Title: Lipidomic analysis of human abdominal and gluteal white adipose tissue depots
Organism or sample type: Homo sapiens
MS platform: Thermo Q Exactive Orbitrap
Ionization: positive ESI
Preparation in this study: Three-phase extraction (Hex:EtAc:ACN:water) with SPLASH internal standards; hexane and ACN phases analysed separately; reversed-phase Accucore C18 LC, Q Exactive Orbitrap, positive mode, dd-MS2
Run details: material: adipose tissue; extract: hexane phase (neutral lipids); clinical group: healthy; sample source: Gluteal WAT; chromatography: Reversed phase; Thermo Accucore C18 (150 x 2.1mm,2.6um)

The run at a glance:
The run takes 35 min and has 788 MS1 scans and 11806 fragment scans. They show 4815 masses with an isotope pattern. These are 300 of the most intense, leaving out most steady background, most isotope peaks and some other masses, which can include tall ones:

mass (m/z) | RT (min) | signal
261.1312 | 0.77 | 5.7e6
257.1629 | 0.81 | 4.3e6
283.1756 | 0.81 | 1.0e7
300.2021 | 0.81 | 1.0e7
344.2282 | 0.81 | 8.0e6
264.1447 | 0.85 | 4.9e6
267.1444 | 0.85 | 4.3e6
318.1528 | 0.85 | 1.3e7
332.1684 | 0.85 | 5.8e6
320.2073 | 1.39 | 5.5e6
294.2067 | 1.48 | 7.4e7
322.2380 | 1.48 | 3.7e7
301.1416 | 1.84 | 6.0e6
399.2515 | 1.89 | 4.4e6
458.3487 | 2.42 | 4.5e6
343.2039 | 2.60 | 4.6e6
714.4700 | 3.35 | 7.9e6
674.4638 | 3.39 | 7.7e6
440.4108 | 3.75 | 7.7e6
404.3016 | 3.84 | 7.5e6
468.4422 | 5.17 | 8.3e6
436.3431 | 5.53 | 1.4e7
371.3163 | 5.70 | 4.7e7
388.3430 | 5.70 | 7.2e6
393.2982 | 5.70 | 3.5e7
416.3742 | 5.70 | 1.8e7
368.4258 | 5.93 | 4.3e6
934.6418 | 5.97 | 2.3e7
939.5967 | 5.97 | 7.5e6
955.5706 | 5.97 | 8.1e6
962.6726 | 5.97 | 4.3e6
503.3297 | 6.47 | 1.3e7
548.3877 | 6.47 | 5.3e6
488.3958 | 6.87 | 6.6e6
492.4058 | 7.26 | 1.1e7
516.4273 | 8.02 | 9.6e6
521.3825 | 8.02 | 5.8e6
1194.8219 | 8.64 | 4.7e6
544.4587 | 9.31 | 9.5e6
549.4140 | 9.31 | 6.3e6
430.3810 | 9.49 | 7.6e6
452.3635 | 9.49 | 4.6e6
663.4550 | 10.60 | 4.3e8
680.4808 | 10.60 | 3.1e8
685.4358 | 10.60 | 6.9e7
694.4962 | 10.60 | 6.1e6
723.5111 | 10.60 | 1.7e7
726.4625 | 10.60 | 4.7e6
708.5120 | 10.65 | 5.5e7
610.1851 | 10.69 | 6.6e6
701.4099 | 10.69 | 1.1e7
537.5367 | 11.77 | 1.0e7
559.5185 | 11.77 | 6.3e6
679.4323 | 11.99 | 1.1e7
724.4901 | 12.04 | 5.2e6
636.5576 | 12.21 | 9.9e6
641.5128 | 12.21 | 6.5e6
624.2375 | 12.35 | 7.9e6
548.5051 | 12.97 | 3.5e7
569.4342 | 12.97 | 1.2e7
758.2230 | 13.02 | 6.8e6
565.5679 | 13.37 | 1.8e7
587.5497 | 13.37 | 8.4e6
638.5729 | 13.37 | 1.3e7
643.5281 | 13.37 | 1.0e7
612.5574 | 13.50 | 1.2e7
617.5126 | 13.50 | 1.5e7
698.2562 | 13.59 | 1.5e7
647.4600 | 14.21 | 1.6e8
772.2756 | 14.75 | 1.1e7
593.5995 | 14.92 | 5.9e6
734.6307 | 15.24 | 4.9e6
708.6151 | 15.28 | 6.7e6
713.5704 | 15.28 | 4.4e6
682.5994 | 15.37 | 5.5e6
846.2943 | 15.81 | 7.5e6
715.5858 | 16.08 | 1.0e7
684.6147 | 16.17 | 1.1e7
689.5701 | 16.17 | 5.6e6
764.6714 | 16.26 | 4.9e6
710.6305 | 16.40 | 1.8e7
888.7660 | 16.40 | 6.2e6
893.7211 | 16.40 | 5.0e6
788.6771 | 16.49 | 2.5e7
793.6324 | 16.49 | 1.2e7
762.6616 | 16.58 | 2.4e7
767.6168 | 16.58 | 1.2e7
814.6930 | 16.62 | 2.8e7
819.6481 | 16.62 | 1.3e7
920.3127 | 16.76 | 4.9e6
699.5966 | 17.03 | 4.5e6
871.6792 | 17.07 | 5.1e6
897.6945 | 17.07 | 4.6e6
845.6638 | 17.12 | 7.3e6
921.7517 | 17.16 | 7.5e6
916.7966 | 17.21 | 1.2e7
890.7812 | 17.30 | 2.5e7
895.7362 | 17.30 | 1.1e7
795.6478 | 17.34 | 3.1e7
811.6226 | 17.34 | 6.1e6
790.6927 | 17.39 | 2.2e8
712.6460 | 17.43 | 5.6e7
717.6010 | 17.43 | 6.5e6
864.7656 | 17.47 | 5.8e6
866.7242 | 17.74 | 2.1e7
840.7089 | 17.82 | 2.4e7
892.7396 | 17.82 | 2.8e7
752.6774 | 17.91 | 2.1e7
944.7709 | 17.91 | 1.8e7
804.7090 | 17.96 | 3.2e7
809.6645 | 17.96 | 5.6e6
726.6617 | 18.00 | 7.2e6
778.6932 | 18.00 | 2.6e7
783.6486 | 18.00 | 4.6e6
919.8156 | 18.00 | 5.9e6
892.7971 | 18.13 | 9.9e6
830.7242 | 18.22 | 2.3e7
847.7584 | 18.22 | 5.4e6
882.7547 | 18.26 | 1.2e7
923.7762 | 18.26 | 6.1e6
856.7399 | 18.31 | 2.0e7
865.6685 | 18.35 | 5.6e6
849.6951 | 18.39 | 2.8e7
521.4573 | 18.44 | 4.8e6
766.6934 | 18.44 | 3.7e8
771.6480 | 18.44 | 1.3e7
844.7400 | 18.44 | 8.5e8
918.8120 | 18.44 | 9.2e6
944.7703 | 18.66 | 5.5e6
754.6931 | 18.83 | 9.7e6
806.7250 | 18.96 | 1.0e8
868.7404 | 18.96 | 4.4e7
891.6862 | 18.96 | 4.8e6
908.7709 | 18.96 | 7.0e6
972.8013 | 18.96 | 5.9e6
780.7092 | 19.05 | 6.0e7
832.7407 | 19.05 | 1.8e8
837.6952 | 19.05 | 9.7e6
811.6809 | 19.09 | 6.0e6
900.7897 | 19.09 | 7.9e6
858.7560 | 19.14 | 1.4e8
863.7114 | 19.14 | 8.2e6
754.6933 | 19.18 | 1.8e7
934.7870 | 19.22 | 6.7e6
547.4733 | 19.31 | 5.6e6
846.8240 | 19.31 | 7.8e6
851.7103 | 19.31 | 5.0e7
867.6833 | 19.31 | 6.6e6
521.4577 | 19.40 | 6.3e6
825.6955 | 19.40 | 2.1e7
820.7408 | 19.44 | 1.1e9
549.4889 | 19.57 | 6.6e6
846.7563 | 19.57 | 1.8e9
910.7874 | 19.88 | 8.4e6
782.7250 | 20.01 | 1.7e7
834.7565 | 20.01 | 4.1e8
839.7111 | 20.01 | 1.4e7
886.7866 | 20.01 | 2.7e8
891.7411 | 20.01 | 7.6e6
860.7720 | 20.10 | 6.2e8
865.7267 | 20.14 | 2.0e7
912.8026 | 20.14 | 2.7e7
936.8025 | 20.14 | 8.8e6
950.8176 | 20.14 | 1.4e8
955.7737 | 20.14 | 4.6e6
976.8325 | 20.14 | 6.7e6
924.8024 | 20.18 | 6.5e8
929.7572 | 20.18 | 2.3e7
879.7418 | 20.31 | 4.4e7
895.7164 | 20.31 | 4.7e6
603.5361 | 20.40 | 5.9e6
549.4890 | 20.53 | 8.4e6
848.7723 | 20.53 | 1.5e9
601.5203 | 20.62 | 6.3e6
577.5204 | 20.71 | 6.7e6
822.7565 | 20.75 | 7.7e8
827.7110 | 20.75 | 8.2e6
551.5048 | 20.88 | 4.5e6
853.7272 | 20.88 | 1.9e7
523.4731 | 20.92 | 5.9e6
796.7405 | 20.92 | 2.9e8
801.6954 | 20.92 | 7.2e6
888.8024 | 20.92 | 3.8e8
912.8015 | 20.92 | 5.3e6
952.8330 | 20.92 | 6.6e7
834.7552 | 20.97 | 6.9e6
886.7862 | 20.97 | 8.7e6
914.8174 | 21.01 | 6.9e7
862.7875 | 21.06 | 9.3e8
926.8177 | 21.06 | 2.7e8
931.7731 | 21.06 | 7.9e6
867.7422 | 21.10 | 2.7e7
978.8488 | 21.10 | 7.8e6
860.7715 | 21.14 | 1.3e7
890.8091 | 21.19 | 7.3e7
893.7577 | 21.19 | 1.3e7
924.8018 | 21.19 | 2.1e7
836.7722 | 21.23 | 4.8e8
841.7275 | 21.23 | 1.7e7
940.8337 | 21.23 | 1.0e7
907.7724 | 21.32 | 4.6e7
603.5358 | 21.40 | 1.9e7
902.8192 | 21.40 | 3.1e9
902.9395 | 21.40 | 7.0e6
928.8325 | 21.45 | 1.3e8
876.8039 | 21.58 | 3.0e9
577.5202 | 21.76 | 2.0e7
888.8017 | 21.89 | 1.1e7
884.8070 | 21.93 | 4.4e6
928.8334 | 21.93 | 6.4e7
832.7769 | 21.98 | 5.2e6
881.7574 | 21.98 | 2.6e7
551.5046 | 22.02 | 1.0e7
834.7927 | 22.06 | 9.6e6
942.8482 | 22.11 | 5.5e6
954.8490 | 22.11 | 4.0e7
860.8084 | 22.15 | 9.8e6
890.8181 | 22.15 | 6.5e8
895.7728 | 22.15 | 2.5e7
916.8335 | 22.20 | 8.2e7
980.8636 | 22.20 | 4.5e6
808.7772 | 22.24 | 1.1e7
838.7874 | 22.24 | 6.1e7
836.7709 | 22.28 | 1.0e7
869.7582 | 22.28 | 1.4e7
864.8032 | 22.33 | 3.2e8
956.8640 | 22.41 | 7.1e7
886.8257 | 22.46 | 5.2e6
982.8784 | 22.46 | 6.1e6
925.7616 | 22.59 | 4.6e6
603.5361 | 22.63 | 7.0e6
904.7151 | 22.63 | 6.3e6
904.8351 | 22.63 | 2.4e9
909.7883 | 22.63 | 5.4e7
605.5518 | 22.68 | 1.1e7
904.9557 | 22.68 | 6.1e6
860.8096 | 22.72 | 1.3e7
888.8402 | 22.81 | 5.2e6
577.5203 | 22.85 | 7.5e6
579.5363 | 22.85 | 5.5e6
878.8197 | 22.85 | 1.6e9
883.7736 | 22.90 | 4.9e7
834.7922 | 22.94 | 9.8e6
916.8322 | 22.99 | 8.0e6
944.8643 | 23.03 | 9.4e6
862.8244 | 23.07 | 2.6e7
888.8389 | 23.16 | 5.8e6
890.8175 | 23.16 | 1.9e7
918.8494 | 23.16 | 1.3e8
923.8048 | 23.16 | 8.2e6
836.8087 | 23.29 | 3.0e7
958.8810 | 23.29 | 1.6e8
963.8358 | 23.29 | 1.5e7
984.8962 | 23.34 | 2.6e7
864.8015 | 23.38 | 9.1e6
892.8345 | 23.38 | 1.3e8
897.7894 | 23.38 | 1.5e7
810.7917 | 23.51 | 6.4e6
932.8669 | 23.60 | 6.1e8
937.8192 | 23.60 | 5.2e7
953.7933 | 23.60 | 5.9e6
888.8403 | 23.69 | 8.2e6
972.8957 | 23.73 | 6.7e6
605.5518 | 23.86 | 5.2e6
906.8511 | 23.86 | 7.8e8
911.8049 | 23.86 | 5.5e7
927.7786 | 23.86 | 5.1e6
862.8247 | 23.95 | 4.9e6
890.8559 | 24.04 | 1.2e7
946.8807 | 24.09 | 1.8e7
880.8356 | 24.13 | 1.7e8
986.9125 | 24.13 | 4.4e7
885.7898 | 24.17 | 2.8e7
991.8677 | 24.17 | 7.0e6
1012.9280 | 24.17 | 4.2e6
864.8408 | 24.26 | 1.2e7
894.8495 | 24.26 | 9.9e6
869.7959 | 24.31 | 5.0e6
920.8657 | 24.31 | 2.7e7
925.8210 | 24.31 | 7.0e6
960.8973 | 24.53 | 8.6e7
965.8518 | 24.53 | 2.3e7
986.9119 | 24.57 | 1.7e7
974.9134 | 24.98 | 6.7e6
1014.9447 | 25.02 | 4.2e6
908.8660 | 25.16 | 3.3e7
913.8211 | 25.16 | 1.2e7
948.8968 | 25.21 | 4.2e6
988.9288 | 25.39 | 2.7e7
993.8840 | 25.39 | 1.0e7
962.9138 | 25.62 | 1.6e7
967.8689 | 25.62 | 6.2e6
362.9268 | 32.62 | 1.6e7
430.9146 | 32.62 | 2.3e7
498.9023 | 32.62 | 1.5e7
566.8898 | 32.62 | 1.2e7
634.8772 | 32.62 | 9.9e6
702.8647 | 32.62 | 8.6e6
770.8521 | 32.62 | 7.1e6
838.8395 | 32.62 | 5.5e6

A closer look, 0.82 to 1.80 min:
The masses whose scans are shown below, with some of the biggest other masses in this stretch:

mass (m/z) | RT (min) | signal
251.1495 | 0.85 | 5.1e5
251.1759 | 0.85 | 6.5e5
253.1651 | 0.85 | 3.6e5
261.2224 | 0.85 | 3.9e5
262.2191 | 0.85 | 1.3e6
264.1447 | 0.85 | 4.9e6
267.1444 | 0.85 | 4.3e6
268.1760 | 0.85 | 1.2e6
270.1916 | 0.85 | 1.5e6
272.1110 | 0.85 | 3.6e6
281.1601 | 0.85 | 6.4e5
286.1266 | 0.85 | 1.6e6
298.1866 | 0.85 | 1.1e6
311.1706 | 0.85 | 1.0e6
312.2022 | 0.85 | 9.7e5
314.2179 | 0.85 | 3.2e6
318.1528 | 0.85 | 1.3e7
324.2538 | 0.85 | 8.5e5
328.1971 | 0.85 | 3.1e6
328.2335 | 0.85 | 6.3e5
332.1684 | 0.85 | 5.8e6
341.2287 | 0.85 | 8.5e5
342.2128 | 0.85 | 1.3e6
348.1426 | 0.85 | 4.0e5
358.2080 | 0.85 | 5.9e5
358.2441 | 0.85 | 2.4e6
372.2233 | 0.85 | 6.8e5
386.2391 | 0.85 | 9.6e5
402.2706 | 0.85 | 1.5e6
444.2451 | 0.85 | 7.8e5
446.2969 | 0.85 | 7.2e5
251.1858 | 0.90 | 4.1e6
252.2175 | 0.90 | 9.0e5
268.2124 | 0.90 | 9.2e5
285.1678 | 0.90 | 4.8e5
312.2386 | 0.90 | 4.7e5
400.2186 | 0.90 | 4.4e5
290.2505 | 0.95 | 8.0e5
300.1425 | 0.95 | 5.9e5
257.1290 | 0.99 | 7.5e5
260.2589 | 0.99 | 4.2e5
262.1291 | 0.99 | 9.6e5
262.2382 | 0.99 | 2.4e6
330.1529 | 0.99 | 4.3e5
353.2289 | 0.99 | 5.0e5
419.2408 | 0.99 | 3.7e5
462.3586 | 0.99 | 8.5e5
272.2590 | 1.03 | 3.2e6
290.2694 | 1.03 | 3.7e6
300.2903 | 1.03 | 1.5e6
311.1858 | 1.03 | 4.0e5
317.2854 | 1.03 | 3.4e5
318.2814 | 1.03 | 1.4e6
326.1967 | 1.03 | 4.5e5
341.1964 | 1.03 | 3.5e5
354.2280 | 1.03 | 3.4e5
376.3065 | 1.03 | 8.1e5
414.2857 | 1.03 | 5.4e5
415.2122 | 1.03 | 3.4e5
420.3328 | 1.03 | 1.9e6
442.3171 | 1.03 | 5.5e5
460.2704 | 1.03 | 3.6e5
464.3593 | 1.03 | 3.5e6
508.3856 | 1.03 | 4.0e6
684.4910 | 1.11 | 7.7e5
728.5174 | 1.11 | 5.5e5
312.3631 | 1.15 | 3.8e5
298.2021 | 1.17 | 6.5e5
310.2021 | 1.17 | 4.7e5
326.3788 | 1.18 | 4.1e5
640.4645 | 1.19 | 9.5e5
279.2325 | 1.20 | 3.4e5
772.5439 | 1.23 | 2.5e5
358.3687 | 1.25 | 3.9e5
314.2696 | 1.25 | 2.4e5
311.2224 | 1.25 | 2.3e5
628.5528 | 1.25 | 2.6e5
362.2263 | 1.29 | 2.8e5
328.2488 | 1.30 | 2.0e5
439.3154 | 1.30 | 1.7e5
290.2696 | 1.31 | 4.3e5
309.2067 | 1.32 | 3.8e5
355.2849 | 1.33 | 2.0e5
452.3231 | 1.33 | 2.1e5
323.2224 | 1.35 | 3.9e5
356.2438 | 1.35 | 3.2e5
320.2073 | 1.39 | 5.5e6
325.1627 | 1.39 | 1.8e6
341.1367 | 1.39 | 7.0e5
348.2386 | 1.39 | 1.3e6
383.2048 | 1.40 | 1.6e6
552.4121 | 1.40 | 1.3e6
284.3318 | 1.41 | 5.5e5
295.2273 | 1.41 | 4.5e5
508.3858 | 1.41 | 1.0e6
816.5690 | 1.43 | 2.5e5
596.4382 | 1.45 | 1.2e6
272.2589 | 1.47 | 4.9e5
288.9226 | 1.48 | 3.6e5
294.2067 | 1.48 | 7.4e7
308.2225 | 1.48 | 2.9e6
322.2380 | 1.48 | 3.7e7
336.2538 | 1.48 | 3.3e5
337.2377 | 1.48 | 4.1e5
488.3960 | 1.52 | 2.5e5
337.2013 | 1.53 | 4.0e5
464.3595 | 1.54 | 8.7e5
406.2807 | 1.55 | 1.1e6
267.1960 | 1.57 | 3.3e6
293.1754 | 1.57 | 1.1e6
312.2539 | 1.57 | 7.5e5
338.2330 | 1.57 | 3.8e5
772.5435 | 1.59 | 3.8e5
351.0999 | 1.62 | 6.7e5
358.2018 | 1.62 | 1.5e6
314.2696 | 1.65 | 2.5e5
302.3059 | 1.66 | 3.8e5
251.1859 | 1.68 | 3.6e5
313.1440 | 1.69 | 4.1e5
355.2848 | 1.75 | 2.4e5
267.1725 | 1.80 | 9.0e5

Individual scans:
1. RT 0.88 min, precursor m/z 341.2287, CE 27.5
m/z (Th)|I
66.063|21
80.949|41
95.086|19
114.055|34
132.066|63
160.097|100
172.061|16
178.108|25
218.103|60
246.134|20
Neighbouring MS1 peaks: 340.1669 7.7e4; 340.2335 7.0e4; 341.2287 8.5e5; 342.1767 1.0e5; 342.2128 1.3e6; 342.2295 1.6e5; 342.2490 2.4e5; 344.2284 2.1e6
Best ion formula, uncertain: C14H33N2O7+. Another ion of the same compound would help confirm this. (p = 0.63)

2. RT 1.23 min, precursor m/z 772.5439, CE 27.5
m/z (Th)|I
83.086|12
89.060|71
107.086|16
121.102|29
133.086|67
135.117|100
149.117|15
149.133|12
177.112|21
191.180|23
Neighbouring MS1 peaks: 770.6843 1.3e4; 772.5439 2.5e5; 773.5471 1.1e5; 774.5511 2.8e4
Best ion formula, uncertain: C38H78NO14+. This spectrum alone may not be enough to confirm it. (p = 0.80)

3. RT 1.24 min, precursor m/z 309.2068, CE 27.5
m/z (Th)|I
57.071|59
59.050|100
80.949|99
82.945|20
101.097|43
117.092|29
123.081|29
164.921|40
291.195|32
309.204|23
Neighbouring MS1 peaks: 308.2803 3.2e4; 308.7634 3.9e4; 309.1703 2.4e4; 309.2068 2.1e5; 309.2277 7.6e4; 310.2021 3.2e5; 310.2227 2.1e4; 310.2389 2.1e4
Fragments: 123.081 C8H11O+, 117.092 C6H13O2+, 101.097 C6H13O+, 59.050 C3H7O+, 57.071 C4H9+. Best ion formula, uncertain: C18H29O4+. (p = 0.69)

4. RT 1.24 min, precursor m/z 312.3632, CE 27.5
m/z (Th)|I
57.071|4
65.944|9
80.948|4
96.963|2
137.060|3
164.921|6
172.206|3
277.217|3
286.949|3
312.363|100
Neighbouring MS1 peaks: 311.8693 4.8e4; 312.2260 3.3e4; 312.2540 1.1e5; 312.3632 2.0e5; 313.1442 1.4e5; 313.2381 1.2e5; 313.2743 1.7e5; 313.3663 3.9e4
Best ion formula, uncertain: C21H46N+. This scan alone may not settle the call. The spectrum may be mixed.

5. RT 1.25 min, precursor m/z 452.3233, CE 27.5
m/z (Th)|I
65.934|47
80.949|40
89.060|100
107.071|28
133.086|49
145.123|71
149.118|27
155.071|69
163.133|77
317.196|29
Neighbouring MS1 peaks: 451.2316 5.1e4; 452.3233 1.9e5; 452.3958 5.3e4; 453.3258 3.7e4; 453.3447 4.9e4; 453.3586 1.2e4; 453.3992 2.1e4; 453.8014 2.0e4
Fragments: 163.133 C8H19O3+, 89.060 C4H9O2+. Tentatively Bis[2-(2-butoxyethoxy)ethyl] hexandioate, CCCCOCCOCCOC(=O)CCCCC(=O)OCCOCCOCCCC (C22H42O8, [M+NH4]+). (p = 0.70).
Candidates for C22H42O8 [M+NH4]+, with the chance of each:
  Bis[2-(2-butoxyethoxy)ethyl] hexandioate, CCCCOCCOCCOC(=O)CCCCC(=O)OCCOCCOCCCC 0.70
  other 0.30

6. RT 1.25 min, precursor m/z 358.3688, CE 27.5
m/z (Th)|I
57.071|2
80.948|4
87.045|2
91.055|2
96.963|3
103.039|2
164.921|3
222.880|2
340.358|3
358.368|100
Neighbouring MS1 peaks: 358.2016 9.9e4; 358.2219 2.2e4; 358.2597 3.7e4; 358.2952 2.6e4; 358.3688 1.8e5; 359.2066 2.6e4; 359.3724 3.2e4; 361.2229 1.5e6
Assigned ions: 340.358 C22H46NO+, 87.045 C4H7O2+, 57.071 C4H9+. Ion formula C22H48NO2+; adduct and structure open. The spectrum may be mixed.

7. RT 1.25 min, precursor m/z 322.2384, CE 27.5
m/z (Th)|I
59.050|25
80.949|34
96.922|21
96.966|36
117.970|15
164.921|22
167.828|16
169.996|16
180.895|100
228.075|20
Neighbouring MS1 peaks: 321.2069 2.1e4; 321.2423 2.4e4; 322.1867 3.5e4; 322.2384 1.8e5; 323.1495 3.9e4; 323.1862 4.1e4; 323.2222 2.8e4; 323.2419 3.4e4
Best ion formula, uncertain: C19H32NO3+. Much of the strong signal is not assigned to this ion.

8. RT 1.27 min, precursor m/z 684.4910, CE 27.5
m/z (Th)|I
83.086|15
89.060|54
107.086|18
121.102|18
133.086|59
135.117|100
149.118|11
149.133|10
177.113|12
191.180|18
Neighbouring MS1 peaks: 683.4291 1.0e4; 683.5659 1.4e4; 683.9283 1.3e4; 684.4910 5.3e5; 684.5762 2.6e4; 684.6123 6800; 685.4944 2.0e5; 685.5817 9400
Assigned ions: 133.086 C6H13O3+, 107.086 C8H11+, 89.060 C4H9O2+. C34H70NO12+; most likely C34H66O12 as [M+NH4]+. No structure assigned. (p = 0.70).
Candidates for C34H66O12 [M+NH4]+, with the chance of each:
  CC(C)CC(C)(C#CC(C)(CC(C)C)OCCOCCOCCOCCOCCO)OCCOCCOCCOCCOCCO 0.35
  other 0.65

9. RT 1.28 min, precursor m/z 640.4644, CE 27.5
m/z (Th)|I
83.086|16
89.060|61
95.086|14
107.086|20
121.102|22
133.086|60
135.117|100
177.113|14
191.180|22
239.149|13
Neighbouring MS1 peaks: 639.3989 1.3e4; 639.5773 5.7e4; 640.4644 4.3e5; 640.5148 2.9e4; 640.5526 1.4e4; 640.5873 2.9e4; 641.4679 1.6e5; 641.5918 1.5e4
Best ion formula, uncertain: C32H66NO11+. This spectrum alone may not be enough to confirm it. (p = 0.79)

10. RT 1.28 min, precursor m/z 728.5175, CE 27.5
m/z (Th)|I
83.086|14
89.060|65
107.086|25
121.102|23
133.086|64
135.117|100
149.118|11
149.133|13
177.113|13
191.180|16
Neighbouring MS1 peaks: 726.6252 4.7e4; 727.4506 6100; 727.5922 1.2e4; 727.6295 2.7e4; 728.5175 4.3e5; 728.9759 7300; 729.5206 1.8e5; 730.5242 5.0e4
Best ion formula, uncertain: C36H74NO13+. This spectrum alone may not be enough to confirm it. (p = 0.81).
Candidates for C36H70O13 [M+NH4]+, with the chance of each:
  CCCCCCCCCC(=O)OCCOCCOCCOCCOCCOCCOCCOCCOCCOCCOC(=O)CCCCC 0.12
  CCCCC(CC)C(=O)OCCOCCOCCOCCOCCOCCOCCOCCOCCOCCOC(=O)C(CC)CCCC 0.08
  CCCCCCCC(=O)OCCOCCOCCOCCOCCOCCOCCOCCOCCOCCOC(=O)C(CC)CCCC 0.04
  other 0.76

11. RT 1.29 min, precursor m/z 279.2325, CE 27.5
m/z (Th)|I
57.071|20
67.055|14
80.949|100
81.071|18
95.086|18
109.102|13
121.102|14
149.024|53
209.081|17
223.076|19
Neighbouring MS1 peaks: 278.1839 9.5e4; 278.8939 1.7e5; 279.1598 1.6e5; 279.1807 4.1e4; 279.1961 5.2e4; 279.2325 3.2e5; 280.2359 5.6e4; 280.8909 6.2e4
Ion formula C18H31O2+; adduct and structure open. This scan alone may not settle the call. Much of the strong signal is not assigned to this ion. The spectrum may be mixed.

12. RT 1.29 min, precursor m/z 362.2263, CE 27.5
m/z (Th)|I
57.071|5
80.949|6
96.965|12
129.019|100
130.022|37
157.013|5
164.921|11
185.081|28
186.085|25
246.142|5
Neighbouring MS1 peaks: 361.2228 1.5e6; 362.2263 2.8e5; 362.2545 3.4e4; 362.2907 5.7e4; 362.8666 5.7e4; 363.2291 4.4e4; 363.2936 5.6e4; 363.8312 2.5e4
[M+H]+ of C18H32O7, probably Tributyl citrate, CCCCOC(=O)CC(O)(CC(=O)OCCCC)C(=O)OCCCC. (p = 0.77) Class: Carboxylic acids and derivatives. What was isolated is the M+1 isotope of that ion.

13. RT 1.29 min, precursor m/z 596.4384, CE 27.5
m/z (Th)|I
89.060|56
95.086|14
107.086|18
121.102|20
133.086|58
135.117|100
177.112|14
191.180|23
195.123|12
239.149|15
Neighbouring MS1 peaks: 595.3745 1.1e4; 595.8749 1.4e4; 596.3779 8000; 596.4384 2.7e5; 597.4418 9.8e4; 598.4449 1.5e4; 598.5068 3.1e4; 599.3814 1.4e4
Assigned product ions: 191.180 C14H23+, 133.086 C6H13O3+, 107.086 C8H11+, 89.060 C4H9O2+. Best ion formula, uncertain: C30H62NO10+. (p = 0.52)

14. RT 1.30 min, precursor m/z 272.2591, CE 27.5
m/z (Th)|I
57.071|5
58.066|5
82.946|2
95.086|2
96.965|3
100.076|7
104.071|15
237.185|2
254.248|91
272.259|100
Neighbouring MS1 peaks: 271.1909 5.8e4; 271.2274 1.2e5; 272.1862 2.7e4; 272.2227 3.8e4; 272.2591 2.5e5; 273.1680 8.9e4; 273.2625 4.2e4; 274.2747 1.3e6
Fragment formulas: 254.248 C16H32NO+, 104.071 C4H10NO2+. C16H34NO2+; most likely C16H33NO2 as [M+H]+. No structure assigned. (p = 0.77).
Candidates for C16H33NO2 [M+H]+, with the chance of each:
  CCCCCCCCCCCCN1CCOC(O)C1 (in silico) 0.11
  other 0.89

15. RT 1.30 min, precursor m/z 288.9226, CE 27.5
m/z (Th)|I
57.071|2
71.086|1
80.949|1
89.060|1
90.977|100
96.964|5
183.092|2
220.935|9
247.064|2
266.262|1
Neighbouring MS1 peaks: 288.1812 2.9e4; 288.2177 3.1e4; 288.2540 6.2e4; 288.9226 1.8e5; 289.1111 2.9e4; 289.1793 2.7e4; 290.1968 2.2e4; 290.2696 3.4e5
Reads as inorganic or metal-containing ion. (p = 0.80)

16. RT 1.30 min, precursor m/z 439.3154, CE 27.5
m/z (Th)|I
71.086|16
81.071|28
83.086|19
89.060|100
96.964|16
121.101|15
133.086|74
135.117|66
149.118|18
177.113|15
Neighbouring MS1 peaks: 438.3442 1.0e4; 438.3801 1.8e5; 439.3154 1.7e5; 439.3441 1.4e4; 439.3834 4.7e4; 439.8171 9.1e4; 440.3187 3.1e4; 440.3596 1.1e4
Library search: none. No confident formula. By mass alone: 133.086 C6H13O3+, 89.060 C4H9O2+, 83.086 C6H11+, 81.071 C6H9+, 71.086 C5H11+. Often a marker: 133.086 (polyethylene glycol unit), 89.060 (polyethylene glycol unit); isomers are possible.

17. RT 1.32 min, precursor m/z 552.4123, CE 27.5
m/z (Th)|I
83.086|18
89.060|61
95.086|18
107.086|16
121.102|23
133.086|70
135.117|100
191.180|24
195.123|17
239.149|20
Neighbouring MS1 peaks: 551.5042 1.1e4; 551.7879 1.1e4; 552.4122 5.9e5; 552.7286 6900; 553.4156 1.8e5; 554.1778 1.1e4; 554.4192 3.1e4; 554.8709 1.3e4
Fragment formulas: 239.149 C10H23O6+, 191.180 C14H23+, 133.086 C6H13O3+, 89.060 C4H9O2+. Best ion formula, uncertain: C28H58NO9+. (p = 0.64)

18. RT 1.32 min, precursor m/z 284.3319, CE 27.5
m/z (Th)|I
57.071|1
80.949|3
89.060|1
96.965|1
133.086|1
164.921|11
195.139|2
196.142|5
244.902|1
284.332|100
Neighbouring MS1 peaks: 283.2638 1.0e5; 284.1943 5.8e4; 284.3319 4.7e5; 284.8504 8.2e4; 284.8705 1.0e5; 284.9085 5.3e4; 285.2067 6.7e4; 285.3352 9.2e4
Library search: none. No confident formula.

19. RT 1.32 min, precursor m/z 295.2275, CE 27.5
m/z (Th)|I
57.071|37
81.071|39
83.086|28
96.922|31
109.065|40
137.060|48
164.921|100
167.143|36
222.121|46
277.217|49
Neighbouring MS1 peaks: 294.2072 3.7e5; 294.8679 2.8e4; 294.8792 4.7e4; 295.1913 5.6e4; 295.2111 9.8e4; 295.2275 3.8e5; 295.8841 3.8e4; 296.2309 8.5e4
C18H31O3+; most likely C18H30O3 as [M+H]+. No structure assigned. (p = 0.76)

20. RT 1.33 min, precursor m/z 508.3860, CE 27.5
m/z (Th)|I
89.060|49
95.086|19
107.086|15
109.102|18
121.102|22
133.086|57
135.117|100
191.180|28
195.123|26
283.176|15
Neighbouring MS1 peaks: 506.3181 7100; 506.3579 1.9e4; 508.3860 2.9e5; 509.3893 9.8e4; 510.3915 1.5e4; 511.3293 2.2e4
Peaks explained: 133.086 C6H13O3+, 89.060 C4H9O2+. C26H54NO8+; most likely C26H50O8 as [M+NH4]+. No structure assigned. (p = 0.77)

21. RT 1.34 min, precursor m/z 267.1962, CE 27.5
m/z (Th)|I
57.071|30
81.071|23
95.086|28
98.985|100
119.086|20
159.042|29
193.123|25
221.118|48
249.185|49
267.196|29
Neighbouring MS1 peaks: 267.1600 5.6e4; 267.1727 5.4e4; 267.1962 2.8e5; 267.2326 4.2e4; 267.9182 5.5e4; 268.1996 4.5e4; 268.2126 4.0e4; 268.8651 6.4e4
Peaks explained: 249.185 C16H25O2+, 193.123 C12H17O2+, 119.086 C9H11+, 95.086 C7H11+, 81.071 C6H9+, 57.071 C4H9+. Ion formula C16H27O3+; adduct and structure open. (p = 0.98)

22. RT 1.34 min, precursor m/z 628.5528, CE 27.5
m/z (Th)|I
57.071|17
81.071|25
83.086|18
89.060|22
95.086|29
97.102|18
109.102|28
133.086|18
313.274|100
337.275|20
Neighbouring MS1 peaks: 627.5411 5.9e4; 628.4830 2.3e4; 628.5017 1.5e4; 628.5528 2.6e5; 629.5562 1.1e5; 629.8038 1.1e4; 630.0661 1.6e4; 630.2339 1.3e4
Fragment formulas: 313.274 C19H37O3+, 109.102 C8H13+, 95.086 C7H11+. Best ion formula, uncertain: C37H74NO6+.

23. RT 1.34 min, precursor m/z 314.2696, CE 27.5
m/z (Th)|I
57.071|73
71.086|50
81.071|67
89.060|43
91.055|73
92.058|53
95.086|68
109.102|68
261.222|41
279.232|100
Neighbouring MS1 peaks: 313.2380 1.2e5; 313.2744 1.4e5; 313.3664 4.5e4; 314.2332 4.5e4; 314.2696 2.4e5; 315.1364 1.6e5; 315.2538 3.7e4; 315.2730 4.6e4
Assigned ions: 109.102 C8H13+, 95.086 C7H11+, 91.055 C7H7+, 57.071 C4H9+. Ion formula C18H36NO3+; adduct and structure open. (p = 1.00)

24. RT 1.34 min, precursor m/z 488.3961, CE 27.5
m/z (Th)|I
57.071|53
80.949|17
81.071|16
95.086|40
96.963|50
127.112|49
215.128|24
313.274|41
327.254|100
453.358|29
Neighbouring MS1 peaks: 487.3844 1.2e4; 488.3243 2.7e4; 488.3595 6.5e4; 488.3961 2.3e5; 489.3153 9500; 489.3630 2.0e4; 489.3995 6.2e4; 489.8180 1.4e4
Peaks explained: 453.358 C27H49O5+, 327.254 C19H35O4+, 313.274 C19H37O3+, 127.112 C8H15O+, 95.086 C7H11+, 57.071 C4H9+. Best ion formula, uncertain: C27H54NO6+.

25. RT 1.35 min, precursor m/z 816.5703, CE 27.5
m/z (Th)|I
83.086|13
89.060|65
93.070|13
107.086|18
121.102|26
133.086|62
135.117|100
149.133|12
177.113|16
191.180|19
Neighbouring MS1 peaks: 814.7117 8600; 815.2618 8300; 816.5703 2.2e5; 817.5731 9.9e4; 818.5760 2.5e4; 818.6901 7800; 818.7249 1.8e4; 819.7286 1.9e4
Best ion formula, uncertain: C40H82NO15+. This spectrum alone may not be enough to confirm it. (p = 0.83).
Candidates for C40H78O15 [M+NH4]+, with the chance of each:
  CCCCCCCC(=O)OCCOCCOCCOCCOCCOCCOCCOCCOCCOCCOCCOCCOC(=O)CCCCCCC 0.31
  CCCCCCCCCC(=O)OCCOCCOCCOCCOCCOCCOCCOCCOCCOCCOCCOCCOC(=O)CCCCC 0.08
  CCCCC(CC)C(=O)OCCOCCOCCOCCOCCOCCOCCOCCOCCOCCOCCOCCOC(=O)C(CC)CCCC 0.08
  CCCCCCCC(=O)OCCOCCOCCOCCOCCOCCOCCOCCOCCOCCOCCOCCOC(=O)C(CC)CCCC 0.06
  other 0.47

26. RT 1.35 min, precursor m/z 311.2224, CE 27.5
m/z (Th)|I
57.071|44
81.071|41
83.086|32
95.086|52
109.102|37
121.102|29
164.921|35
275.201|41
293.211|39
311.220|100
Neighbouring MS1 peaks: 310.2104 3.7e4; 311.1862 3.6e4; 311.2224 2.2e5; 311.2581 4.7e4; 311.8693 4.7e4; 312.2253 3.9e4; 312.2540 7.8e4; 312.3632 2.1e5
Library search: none. No confident formula. Losses from the precursor: 2 H2O to 275.201. By mass alone: 109.102 C8H13+, 95.086 C7H11+, 83.086 C6H11+, 81.071 C6H9+.

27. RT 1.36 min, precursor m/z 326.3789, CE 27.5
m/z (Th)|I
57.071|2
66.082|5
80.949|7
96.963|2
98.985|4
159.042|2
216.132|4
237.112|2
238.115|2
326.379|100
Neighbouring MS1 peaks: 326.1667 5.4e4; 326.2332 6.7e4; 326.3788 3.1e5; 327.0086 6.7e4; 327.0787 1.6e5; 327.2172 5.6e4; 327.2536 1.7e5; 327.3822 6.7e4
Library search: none. No confident formula. By mass alone: 57.071 C4H9+.

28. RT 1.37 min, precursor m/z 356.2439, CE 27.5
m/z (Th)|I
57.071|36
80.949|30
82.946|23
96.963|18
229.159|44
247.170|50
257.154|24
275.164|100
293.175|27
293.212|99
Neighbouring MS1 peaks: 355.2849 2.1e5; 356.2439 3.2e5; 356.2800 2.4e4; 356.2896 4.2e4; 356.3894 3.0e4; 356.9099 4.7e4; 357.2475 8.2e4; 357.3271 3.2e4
Assigned product ions: 293.212 C18H29O3+, 247.170 C16H23O2+, 229.159 C16H21O+, 57.071 C4H9+. C19H34NO5+; most likely C19H30O5 as [M+NH4]+. No structure assigned. (p = 0.93)

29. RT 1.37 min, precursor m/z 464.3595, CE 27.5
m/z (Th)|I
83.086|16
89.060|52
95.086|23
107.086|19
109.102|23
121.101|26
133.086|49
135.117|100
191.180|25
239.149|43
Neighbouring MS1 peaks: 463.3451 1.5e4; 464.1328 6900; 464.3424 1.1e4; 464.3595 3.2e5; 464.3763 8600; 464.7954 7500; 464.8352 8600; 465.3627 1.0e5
Best ion formula, uncertain: C24H50NO7+. This spectrum alone may not be enough to confirm it. (p = 0.81).
Candidates for C24H46O7 [M+NH4]+, with the chance of each:
  Tetraethylene glycol di(2-ethylhexanoate), CCCCC(CC)C(=O)OCCOCCOCCOCCOC(=O)C(CC)CCCC 0.48
  2-[2-[2-(2-octanoyloxyethoxy)ethoxy]ethoxy]ethyl octanoate, CCCCCCCC(=O)OCCOCCOCCOCCOC(=O)CCCCCCC 0.03
  other 0.49

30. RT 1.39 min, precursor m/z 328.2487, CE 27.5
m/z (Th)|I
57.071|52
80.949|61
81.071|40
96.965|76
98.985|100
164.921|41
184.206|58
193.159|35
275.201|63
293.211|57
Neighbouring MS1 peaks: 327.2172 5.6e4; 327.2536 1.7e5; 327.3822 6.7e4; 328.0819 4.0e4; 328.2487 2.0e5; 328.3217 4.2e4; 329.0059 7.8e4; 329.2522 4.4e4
Ion formula C18H34NO4+; adduct and structure open. This scan alone may not settle the call. (p = 0.96) The spectrum may be mixed.

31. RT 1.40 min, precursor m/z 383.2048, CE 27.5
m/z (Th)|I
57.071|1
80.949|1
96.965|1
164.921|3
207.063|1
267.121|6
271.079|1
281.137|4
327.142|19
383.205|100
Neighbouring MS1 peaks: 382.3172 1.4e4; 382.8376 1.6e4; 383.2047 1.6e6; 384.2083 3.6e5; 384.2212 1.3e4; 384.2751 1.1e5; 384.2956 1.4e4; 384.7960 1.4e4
Peaks explained: 281.137 C13H22NaO5+, 267.121 C12H20NaO5+, 207.063 C9H12NaO4+. Ion formula C18H32NaO7+; adduct and structure open.

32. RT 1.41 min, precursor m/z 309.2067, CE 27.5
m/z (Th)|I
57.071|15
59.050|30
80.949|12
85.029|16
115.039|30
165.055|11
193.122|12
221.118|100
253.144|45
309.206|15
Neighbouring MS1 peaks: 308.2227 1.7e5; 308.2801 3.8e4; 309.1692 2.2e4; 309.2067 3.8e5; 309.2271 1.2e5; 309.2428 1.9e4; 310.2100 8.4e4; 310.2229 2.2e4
Assigned product ions: 253.144 C14H21O4+, 221.118 C13H17O3+, 115.039 C5H7O3+, 59.050 C3H7O+. Ion formula C18H29O4+; adduct and structure open. (p = 0.98)

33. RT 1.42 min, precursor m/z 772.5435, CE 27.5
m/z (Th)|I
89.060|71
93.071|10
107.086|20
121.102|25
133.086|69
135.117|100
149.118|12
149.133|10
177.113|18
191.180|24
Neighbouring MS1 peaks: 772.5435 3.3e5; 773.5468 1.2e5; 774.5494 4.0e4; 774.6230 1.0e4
Best ion formula, uncertain: C38H78NO14+. This spectrum alone may not be enough to confirm it. (p = 0.80)

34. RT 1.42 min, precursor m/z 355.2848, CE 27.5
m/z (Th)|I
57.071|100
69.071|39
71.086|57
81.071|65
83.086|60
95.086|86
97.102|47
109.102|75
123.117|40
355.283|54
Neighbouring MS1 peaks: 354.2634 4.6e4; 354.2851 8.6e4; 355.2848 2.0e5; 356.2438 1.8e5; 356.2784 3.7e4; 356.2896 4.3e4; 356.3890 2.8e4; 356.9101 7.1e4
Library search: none. No confident formula. By mass alone: 109.102 C8H13+, 95.086 C7H11+, 83.086 C6H11+, 81.071 C6H9+, 71.086 C5H11+.

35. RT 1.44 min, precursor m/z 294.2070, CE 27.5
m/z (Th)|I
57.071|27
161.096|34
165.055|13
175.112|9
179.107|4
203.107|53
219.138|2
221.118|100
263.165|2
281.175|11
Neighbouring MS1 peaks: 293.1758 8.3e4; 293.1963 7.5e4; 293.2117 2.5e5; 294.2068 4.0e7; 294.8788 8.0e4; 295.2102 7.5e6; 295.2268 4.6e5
Peaks explained: 221.118 C13H17O3+, 179.107 C11H15O2+, 175.112 C12H15O+, 165.055 C9H9O3+, 161.096 C11H13O+, 57.071 C4H9+. Ion formula C17H28NO3+; adduct and structure open. (p = 1.00)

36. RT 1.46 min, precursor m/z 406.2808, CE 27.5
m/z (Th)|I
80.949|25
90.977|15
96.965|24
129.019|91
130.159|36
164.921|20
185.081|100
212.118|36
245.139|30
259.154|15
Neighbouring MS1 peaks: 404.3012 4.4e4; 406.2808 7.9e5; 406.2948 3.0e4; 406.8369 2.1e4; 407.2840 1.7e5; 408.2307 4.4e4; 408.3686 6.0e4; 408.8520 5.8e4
Ion formula C20H40NO7+; adduct and structure open. (p = 0.95) Class: Carboxylic acids and derivatives.

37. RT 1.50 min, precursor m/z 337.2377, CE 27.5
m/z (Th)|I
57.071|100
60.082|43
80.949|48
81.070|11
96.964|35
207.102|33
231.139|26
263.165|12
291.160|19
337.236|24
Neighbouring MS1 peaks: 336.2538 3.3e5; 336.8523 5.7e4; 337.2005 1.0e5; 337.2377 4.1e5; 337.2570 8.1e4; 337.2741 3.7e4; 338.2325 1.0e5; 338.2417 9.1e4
Best ion formula, uncertain: C20H33O4+. This spectrum alone may not be enough to confirm it.

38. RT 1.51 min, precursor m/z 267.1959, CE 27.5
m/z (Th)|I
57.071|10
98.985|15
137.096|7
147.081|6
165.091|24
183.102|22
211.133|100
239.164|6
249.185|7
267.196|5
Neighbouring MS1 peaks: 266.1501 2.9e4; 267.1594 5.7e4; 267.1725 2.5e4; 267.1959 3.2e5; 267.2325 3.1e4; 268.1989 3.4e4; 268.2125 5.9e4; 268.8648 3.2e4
Peaks explained: 211.133 C12H19O3+, 183.102 C10H15O3+, 165.091 C10H13O2+, 57.071 C4H9+. Ion formula C16H27O3+; adduct and structure open. (p = 0.99)

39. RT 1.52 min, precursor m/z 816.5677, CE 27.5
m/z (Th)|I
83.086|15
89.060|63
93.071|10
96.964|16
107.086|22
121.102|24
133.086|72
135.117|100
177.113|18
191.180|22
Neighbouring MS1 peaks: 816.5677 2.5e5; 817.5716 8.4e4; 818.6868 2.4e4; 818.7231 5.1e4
Best ion formula, uncertain: C40H82NO15+. This spectrum alone may not be enough to confirm it. (p = 0.78).
Candidates for C40H78O15 [M+NH4]+, with the chance of each:
  CCCCCCCC(=O)OCCOCCOCCOCCOCCOCCOCCOCCOCCOCCOCCOCCOC(=O)CCCCCCC 0.31
  CCCCCCCCCC(=O)OCCOCCOCCOCCOCCOCCOCCOCCOCCOCCOCCOCCOC(=O)CCCCC 0.08
  CCCCC(CC)C(=O)OCCOCCOCCOCCOCCOCCOCCOCCOCCOCCOCCOCCOC(=O)C(CC)CCCC 0.08
  CCCCCCCC(=O)OCCOCCOCCOCCOCCOCCOCCOCCOCCOCCOCCOCCOC(=O)C(CC)CCCC 0.06
  other 0.47

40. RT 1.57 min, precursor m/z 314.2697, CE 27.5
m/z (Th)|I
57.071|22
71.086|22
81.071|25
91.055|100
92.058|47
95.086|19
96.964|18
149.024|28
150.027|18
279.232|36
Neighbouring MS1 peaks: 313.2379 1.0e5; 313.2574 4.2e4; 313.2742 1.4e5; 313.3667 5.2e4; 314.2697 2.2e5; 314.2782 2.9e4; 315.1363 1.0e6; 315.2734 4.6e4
Assigned ions: 279.232 C18H31O2+, 91.055 C7H7+. Ion formula C18H36NO3+; adduct and structure open. (p = 1.00)

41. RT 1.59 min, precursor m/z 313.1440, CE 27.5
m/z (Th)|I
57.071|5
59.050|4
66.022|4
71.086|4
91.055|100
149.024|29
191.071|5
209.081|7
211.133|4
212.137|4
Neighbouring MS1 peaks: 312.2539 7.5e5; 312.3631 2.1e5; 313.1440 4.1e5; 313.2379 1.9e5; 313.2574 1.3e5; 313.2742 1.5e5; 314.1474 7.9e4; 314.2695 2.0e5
Assigned product ions: 149.024 C8H5O3+, 91.055 C7H7+. Benzyl butyl phthalate, CCCCOC(=O)c1ccccc1C(=O)OCc1ccccc1 or a close isomer (C19H20O4, [M+H]+). (p = 0.90)

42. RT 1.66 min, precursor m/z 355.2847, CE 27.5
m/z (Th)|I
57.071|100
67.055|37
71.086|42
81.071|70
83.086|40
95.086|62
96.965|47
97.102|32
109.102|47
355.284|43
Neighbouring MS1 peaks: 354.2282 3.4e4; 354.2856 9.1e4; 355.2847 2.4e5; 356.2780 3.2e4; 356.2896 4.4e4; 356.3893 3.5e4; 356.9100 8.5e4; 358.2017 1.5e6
Fragment formulas: 109.102 C8H13+, 95.086 C7H11+, 81.071 C6H9+, 57.071 C4H9+. Ion formula C21H39O4+; adduct and structure open. Possibly formed in the source. (p = 1.00)

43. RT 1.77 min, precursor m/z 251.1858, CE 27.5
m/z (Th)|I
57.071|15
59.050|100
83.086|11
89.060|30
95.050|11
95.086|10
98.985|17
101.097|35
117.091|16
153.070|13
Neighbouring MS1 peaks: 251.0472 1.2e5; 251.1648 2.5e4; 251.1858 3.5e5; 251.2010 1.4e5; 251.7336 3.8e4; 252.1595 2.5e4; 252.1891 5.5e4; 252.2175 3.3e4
Assigned product ions: 117.091 C6H13O2+, 101.097 C6H13O+, 89.060 C4H9O2+, 59.050 C3H7O+. C12H27O5+; most likely C12H26O5 as [M+H]+. No structure assigned. (p = 0.97)

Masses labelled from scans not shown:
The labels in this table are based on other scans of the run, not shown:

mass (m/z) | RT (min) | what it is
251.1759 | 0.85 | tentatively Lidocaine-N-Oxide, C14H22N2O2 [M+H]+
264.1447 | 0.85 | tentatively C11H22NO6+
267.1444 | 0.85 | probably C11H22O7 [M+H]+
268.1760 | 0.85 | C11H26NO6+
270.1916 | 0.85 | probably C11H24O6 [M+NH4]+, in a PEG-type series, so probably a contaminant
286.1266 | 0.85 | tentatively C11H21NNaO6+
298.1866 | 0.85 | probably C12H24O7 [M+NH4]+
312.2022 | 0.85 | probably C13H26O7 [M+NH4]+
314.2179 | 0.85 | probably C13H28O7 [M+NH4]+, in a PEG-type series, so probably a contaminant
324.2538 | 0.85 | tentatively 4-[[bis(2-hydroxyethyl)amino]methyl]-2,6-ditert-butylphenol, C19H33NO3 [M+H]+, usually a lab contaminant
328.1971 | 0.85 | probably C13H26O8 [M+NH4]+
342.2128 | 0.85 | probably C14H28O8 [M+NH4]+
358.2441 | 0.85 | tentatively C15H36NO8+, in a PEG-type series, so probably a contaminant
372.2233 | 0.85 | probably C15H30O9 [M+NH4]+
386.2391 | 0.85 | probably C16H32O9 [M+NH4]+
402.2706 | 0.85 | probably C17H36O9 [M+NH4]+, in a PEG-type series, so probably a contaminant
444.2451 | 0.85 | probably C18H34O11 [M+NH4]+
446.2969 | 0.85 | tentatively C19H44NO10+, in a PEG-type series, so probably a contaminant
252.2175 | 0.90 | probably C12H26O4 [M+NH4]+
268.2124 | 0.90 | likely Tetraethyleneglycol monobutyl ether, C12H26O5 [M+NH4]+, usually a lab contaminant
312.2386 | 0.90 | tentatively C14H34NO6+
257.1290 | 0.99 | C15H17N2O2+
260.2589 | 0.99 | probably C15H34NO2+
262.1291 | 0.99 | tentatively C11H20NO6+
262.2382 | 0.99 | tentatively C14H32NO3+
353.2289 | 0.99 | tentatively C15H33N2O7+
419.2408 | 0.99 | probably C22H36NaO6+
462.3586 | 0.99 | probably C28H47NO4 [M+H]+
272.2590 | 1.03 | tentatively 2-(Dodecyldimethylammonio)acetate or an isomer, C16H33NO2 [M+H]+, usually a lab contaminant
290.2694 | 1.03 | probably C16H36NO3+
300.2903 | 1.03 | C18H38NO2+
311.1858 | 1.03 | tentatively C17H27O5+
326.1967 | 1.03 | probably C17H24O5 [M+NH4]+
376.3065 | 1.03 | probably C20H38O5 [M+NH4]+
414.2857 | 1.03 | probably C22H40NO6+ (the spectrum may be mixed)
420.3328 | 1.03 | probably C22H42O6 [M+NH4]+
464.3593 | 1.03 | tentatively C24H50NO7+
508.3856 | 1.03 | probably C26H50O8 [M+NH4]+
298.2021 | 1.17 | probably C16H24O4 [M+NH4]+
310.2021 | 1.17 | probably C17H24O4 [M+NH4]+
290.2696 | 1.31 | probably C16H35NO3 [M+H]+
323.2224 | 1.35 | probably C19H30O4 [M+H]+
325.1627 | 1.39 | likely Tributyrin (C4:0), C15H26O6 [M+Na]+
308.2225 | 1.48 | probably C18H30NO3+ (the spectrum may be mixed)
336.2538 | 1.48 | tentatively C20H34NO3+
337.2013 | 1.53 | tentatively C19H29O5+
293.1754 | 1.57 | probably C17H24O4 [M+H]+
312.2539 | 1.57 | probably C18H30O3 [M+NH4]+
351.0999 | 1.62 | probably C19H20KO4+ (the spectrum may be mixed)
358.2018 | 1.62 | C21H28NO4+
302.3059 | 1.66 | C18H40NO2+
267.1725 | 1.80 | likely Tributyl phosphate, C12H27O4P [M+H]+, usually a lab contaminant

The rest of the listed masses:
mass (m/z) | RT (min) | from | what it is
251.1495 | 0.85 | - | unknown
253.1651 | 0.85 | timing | probably [M+H]+ of the molecule that gives 270.1916 (C11H24O6), in a PEG-type series, so probably a contaminant
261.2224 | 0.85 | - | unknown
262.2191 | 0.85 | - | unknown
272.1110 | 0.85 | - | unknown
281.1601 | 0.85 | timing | probably [M+H]+ of the molecule that gives 298.1866 (C12H24O7)
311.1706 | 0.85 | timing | probably [M+H]+ of the molecule that gives 328.1971 (C13H26O8)
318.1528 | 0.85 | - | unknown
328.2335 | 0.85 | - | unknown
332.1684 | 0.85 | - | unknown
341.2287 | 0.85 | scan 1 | tentatively C14H33N2O7+
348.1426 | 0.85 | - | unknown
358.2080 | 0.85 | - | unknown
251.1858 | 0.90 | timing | probably [M+H]+ of the molecule that gives 268.2124 (likely Tetraethyleneglycol monobutyl ether), usually a lab contaminant
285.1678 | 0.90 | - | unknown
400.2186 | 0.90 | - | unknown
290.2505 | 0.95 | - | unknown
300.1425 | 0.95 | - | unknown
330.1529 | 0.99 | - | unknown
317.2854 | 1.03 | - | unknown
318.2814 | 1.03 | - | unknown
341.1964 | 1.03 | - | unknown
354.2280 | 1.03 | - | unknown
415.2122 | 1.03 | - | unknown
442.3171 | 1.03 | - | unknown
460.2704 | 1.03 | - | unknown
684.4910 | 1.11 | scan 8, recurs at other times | probably C34H66O12 [M+NH4]+ (perhaps background, or a peak's tail)
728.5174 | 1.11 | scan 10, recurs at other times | tentatively C36H74NO13+ (perhaps background, or a peak's tail)
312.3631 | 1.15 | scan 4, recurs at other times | tentatively C21H46N+ (the spectrum may be mixed) (perhaps background, or a peak's tail)
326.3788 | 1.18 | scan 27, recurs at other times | unknown (perhaps background, or a peak's tail)
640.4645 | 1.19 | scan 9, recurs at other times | tentatively C32H66NO11+ (perhaps background, or a peak's tail)
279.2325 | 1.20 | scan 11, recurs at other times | probably C18H31O2+ (the spectrum may be mixed) (perhaps background, or a peak's tail)
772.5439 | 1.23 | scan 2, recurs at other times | tentatively C38H78NO14+ (perhaps background, or a peak's tail)
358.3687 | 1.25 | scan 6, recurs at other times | probably C22H48NO2+ (the spectrum may be mixed) (perhaps background, or a peak's tail)
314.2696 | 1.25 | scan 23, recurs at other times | C18H36NO3+ (perhaps background, or a peak's tail)
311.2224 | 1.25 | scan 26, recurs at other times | unknown (perhaps background, or a peak's tail)
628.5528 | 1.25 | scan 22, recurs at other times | tentatively C37H74NO6+ (perhaps background, or a peak's tail)
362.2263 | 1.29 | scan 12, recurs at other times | perhaps an isotope peak of C18H33O7+ (perhaps background, or a peak's tail)
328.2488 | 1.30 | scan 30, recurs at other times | probably C18H34NO4+ (the spectrum may be mixed) (perhaps background, or a peak's tail)
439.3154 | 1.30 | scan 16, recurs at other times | unknown (perhaps background, or a peak's tail)
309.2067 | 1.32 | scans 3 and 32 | tentatively C18H29O4+
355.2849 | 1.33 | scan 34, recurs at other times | unknown (perhaps background, or a peak's tail)
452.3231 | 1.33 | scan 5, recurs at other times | tentatively Bis[2-(2-butoxyethoxy)ethyl] hexandioate, C22H42O8 [M+NH4]+, usually a lab contaminant (perhaps background, or a peak's tail)
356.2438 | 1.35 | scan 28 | probably C19H30O5 [M+NH4]+
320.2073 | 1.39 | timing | probably [M+NH4]+ of the molecule that gives 325.1627 (likely Tributyrin (C4:0))
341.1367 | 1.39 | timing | probably [M+K]+ of the molecule that gives 325.1627 (likely Tributyrin (C4:0))
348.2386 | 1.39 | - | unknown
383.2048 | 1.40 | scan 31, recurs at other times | probably C18H32NaO7+ (perhaps background, or a peak's tail)
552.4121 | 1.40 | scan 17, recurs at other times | tentatively C28H58NO9+ (perhaps background, or a peak's tail)
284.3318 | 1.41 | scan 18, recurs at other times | unknown (perhaps background, or a peak's tail)
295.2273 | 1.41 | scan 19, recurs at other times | probably C18H30O3 [M+H]+ (perhaps background, or a peak's tail)
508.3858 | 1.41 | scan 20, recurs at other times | probably C26H50O8 [M+NH4]+ (perhaps background, or a peak's tail)
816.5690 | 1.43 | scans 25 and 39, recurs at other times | tentatively C40H82NO15+ (perhaps background, or a peak's tail)
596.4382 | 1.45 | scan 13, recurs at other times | tentatively C30H62NO10+ (perhaps background, or a peak's tail)
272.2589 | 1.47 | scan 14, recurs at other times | probably C16H33NO2 [M+H]+ (perhaps background, or a peak's tail)
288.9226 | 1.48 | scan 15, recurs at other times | probably an inorganic or metal-containing ion (perhaps background, or a peak's tail)
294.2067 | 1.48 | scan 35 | C17H28NO3+
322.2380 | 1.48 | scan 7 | tentatively C19H32NO3+ (the spectrum may be mixed)
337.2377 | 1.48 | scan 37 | tentatively C20H33O4+
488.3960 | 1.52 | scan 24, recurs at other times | tentatively C27H54NO6+ (perhaps background, or a peak's tail)
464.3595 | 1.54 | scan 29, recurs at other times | tentatively C24H50NO7+ (perhaps background, or a peak's tail)
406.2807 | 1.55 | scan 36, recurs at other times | C20H40NO7+ (perhaps background, or a peak's tail)
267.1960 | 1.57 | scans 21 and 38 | C16H27O3+
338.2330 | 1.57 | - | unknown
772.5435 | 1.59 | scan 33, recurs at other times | tentatively C38H78NO14+ (perhaps background, or a peak's tail)
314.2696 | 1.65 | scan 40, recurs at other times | C18H36NO3+ (perhaps background, or a peak's tail)
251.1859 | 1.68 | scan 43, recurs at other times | probably C12H26O5 [M+H]+ (perhaps background, or a peak's tail)
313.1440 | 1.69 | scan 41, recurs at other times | Benzyl butyl phthalate or an isomer, C19H20O4 [M+H]+, usually a lab contaminant (perhaps background, or a peak's tail)
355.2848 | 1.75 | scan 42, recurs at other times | C21H39O4+ (perhaps background, or a peak's tail)

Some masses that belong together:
- At 0.85 min, 2 masses probably come from one molecule, C13H26O8: 328.1971 [M+NH4]+ and 311.1706 [M+H]+.
- At 0.85 min, 2 masses probably come from one molecule, C11H24O6, in a PEG-type series, so probably a contaminant: 270.1916 [M+NH4]+ and 253.1651 [M+H]+.
- At 0.85 min, 2 masses probably come from one molecule, C12H24O7: 298.1866 [M+NH4]+ and 281.1601 [M+H]+.
- At 0.90 min, 2 masses probably come from one molecule, likely Tetraethyleneglycol monobutyl ether (C12H26O5), usually a lab contaminant: 268.2124 [M+NH4]+ and 251.1858 [M+H]+.
- At 1.39 min, 3 masses probably come from one molecule, likely Tributyrin (C4:0) (C15H26O6): 325.1627 [M+Na]+, 320.2073 [M+NH4]+ and 341.1367 [M+K]+.